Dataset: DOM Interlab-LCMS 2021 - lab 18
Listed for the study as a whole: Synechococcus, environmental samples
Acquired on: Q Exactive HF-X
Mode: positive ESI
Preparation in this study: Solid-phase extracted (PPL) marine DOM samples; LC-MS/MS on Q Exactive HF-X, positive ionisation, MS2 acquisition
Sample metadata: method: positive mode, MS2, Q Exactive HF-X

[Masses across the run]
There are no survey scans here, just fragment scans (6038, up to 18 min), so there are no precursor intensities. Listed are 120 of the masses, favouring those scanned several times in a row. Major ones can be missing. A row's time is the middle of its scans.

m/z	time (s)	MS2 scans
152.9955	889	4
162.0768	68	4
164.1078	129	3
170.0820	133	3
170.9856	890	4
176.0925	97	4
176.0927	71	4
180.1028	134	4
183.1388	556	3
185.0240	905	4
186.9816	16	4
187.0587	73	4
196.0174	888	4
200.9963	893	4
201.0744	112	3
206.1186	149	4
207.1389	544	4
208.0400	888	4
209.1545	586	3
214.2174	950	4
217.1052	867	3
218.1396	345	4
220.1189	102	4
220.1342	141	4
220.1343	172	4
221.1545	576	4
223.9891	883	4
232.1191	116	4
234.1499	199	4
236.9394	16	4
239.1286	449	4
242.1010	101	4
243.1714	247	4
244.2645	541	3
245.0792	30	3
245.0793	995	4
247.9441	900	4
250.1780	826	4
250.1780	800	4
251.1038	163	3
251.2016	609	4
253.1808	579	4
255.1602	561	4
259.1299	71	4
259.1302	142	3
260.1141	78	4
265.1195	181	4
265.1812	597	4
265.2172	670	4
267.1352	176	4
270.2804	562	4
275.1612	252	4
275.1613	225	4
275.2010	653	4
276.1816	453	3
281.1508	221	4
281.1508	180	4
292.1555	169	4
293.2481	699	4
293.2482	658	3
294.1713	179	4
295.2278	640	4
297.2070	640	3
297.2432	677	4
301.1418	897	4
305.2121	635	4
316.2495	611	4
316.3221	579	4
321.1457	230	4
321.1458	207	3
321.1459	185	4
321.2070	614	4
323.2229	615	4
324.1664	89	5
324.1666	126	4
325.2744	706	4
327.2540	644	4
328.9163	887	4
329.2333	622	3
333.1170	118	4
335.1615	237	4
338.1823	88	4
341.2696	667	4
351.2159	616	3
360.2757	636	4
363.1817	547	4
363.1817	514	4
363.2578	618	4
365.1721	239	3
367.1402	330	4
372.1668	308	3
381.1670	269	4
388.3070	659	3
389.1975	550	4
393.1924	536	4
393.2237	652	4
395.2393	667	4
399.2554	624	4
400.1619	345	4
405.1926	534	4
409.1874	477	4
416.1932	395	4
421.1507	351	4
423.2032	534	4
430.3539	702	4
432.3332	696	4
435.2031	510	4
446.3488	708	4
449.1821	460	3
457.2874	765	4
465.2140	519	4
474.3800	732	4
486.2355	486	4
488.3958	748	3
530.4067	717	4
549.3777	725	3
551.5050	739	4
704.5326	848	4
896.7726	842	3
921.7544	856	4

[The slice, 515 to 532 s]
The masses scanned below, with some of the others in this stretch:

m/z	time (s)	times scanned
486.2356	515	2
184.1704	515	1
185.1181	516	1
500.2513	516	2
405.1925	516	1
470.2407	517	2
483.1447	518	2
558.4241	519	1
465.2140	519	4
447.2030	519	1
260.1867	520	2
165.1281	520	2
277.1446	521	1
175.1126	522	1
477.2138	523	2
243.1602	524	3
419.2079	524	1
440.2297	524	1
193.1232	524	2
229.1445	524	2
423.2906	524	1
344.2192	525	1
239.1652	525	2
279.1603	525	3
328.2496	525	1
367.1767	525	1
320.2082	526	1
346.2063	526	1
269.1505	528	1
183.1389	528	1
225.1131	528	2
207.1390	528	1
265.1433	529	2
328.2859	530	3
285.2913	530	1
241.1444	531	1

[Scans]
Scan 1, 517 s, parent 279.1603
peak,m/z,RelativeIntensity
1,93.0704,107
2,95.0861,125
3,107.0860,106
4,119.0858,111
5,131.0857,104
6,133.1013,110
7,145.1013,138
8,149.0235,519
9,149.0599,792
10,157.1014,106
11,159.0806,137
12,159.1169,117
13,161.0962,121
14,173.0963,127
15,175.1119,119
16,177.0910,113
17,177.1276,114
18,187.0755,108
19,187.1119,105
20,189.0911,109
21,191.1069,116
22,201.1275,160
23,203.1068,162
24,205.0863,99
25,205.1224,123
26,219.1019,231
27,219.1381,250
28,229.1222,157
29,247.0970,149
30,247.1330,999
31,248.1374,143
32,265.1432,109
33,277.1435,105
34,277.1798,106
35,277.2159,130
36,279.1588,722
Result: The ion is C16H23O4+.

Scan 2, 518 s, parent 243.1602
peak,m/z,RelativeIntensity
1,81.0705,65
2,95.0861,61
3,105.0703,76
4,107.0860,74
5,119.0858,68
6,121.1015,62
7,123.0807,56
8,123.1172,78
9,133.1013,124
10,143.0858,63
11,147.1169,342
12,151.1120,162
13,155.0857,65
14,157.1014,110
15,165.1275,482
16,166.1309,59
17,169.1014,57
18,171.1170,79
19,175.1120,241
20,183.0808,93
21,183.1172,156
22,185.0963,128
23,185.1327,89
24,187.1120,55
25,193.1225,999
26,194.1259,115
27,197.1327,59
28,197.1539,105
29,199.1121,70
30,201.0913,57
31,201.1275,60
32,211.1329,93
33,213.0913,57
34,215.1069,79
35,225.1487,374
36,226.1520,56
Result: The ion is C13H23O4+.

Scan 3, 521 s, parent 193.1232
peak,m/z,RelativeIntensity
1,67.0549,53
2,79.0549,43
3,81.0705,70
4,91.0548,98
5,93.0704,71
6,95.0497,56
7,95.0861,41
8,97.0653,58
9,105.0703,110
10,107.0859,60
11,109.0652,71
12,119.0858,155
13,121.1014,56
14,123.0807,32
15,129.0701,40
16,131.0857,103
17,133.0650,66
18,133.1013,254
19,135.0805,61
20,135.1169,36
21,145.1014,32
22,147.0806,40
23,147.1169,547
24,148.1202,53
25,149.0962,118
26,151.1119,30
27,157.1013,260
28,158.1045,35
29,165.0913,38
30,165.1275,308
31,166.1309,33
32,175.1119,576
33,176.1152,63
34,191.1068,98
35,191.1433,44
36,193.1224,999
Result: The ion is C12H17O2+.

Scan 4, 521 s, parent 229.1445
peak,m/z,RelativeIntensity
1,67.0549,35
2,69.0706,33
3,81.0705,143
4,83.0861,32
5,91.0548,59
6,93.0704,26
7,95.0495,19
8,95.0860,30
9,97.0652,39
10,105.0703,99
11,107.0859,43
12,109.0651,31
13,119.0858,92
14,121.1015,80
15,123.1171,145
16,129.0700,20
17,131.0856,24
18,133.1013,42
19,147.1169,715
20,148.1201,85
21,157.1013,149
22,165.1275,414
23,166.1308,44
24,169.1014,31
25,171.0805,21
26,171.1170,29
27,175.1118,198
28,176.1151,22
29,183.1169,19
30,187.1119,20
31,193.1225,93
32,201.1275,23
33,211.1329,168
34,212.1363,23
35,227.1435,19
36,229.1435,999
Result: C12H20O4, [M+H]+: FA 12:2;O2 or an isomer (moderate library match). Belongs to fatty acid.

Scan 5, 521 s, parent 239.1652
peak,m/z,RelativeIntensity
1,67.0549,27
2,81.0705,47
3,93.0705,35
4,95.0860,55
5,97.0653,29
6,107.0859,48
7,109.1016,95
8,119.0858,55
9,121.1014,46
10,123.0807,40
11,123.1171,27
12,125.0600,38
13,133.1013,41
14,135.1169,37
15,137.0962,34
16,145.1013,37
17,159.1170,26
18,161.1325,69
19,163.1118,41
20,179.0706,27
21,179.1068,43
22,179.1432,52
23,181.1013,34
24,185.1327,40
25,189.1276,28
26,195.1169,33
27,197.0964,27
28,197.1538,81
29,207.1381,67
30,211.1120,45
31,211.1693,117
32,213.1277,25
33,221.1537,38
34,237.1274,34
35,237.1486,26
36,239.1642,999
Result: The ion is C14H23O3+.

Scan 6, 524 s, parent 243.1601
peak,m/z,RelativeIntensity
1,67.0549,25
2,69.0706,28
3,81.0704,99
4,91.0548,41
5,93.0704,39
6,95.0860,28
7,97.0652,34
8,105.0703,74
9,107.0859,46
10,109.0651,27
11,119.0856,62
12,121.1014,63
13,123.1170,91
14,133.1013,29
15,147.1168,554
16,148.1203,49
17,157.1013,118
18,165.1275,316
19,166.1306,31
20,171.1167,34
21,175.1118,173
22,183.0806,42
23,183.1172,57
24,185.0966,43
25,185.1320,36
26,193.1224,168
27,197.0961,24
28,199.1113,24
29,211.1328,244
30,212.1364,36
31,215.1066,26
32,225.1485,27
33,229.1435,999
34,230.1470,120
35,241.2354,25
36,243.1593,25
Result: The ion is C13H23O4+.

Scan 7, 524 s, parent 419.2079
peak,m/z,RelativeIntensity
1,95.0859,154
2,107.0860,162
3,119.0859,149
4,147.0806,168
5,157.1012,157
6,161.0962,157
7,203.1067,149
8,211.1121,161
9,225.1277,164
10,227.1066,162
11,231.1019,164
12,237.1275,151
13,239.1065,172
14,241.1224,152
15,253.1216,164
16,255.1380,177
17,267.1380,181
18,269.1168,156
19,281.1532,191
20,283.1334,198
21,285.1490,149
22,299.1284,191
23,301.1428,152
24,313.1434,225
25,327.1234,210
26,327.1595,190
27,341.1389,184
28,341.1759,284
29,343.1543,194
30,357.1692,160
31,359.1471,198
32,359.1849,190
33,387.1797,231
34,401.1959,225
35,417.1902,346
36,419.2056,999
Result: Neutral losses: H2O to 401.1959, CH4O to 387.1797, C2H4O2 to 359.1849. Ion formula probably C23H31O7+.

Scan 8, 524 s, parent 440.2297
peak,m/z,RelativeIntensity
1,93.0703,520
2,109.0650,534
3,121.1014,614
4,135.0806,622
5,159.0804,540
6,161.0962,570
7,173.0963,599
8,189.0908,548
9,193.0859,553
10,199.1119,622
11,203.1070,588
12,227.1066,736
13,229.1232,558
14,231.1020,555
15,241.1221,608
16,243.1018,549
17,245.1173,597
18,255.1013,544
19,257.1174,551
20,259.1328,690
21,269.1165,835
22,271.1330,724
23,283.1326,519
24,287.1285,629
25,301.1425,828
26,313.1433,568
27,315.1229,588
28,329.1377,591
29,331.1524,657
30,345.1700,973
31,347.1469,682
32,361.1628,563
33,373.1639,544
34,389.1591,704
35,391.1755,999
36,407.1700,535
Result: Ion formula probably C22H34NO8+.

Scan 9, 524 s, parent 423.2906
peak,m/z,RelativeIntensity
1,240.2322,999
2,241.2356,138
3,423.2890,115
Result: [M+H]+ of C20H42N2O5S; probably CCCCCCCCCCCC(=O)NCCC[N+](C)(C)CC(O)CS(=O)(=O)[O-] or a near isomer. Likely class: Fatty Acyls.

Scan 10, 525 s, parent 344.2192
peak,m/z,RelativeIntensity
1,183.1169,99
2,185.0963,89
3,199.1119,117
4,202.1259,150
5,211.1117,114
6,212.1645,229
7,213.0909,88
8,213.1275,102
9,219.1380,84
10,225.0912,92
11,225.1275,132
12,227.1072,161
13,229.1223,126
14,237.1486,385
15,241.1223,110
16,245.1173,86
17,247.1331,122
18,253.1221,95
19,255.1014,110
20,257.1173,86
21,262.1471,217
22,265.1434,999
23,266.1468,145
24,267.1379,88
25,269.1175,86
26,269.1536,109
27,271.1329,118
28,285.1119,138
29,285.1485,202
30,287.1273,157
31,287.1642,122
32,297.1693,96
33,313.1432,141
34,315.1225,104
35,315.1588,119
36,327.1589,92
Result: Tentative formulas, best first: C16H30N3O5+, score 0.11.

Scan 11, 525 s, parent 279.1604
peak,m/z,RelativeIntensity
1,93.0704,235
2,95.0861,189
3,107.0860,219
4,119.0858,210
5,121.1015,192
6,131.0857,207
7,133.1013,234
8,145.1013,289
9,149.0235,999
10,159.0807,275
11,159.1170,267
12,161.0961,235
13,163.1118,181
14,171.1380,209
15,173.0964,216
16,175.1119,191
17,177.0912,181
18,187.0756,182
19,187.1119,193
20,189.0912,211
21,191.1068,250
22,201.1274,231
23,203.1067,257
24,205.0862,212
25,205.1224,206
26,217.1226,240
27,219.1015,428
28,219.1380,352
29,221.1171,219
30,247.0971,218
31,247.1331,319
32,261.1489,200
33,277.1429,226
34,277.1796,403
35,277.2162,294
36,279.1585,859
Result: Likely formula C16H22O4 ([M+H]+, ion C16H23O4+).

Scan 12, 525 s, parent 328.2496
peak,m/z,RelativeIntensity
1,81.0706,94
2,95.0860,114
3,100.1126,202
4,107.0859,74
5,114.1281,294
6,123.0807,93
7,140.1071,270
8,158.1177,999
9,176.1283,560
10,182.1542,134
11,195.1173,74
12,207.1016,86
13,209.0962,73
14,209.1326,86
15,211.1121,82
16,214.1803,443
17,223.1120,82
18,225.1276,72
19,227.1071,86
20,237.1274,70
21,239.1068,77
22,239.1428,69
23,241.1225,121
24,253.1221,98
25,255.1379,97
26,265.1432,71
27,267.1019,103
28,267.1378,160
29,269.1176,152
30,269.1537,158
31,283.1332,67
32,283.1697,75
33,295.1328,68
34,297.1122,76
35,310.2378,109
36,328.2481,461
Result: Neutral losses: H2O to 310.2378. [M+H]+ of C18H33NO4; probably CC(C)CC1NC(=O)CCCCCCCC(C)OC(=O)CC1O or a near isomer.

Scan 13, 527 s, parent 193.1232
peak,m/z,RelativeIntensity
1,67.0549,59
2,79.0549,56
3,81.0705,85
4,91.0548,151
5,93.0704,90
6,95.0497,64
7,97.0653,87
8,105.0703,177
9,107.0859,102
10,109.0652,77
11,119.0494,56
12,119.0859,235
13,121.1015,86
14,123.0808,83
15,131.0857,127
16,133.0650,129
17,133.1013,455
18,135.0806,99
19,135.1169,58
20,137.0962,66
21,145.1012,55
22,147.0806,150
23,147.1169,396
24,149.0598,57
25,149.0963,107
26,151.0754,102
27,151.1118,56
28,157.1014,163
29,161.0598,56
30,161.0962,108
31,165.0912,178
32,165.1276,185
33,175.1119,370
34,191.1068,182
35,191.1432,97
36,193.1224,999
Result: Elutes with scan 4, and the two masses fit one molecule, C12H20O4, as [M+H]+ there and [M+H-2H2O]+ here. That would make the ion C12H17O2+.

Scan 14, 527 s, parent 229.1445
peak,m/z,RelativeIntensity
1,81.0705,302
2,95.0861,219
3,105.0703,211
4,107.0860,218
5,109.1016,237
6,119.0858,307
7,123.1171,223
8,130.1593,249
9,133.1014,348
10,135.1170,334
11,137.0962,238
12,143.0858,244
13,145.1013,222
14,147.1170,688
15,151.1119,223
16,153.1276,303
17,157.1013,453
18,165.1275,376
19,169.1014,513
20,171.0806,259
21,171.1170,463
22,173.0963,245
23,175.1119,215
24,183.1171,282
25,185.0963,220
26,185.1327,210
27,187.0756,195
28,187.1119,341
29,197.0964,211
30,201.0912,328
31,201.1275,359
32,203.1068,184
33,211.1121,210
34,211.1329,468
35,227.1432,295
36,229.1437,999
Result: Neutral losses: H2O to 211.1329, 3 H2O to 175.1119, CH2O2 + H2O to 165.1275. Ion formula probably C12H21O4+.

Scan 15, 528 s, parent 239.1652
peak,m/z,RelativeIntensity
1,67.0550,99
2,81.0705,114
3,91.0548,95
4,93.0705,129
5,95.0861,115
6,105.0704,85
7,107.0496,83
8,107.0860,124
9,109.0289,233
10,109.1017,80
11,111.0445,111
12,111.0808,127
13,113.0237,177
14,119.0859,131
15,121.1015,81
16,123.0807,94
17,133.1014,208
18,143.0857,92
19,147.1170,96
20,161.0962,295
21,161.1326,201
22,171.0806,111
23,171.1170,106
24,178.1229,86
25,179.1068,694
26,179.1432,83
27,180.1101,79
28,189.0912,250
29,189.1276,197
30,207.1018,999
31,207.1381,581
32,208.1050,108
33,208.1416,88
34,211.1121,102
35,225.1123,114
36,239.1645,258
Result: Neutral losses: CH4O to 207.1381. The ion is C14H23O3+.

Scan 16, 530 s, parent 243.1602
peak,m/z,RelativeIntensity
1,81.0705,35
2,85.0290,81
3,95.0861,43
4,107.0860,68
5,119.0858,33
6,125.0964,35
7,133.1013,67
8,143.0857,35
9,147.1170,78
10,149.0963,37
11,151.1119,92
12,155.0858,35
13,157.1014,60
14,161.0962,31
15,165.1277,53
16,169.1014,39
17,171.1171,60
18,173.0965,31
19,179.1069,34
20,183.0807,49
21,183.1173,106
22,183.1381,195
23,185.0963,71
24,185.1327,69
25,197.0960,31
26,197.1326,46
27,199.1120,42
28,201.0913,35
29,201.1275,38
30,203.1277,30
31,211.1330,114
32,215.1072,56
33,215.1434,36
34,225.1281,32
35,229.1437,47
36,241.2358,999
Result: Neutral losses: CH4O to 211.1330, C2H4O2 to 183.1381. Ion formula probably C13H23O4+. Some main peaks are unassigned, so the spectrum may be mixed.

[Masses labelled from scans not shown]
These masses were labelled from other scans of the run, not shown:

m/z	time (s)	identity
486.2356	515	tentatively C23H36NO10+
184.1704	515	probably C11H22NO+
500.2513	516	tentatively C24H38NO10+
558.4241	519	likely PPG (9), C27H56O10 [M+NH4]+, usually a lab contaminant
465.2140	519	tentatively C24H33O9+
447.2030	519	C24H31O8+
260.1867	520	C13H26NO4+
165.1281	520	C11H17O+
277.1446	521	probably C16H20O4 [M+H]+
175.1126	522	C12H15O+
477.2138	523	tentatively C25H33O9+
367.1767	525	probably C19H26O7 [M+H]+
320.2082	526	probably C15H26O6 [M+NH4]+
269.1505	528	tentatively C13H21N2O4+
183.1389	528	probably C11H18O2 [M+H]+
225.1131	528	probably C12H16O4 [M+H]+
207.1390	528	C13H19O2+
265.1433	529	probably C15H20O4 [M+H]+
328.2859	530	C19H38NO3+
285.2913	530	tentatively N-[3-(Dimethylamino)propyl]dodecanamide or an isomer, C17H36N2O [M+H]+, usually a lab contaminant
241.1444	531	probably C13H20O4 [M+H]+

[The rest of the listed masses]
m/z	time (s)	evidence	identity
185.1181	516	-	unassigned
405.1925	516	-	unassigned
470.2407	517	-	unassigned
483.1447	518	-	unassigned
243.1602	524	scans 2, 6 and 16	C13H23O4+
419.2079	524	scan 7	tentatively C23H31O7+
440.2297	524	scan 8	tentatively C22H34NO8+
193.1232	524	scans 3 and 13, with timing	probably [M+H-2H2O]+ of the molecule that gives 229.1445 (tentatively FA 12:2;O2 or an isomer)
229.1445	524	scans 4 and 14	tentatively FA 12:2;O2 or an isomer, C12H20O4 [M+H]+
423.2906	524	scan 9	likely CCCCCCCCCCCC(=O)NCCC[N+](C)(C)CC(O)CS(=O)(=O)[O-] or an isomer, C20H42N2O5S [M+H]+, usually a lab contaminant
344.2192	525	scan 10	unassigned
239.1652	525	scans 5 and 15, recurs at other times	C14H23O3+ (perhaps background, or a peak's tail)
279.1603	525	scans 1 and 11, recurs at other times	probably C16H22O4 [M+H]+ (perhaps background, or a peak's tail)
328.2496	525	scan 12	likely CC(C)CC1NC(=O)CCCCCCCC(C)OC(=O)CC1O or an isomer, C18H33NO4 [M+H]+
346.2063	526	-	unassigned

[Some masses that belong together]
- At 524 s, 2 masses probably come from one molecule, tentatively FA 12:2;O2 or an isomer (C12H20O4): 229.1445 [M+H]+ and 193.1232 [M+H-2H2O]+.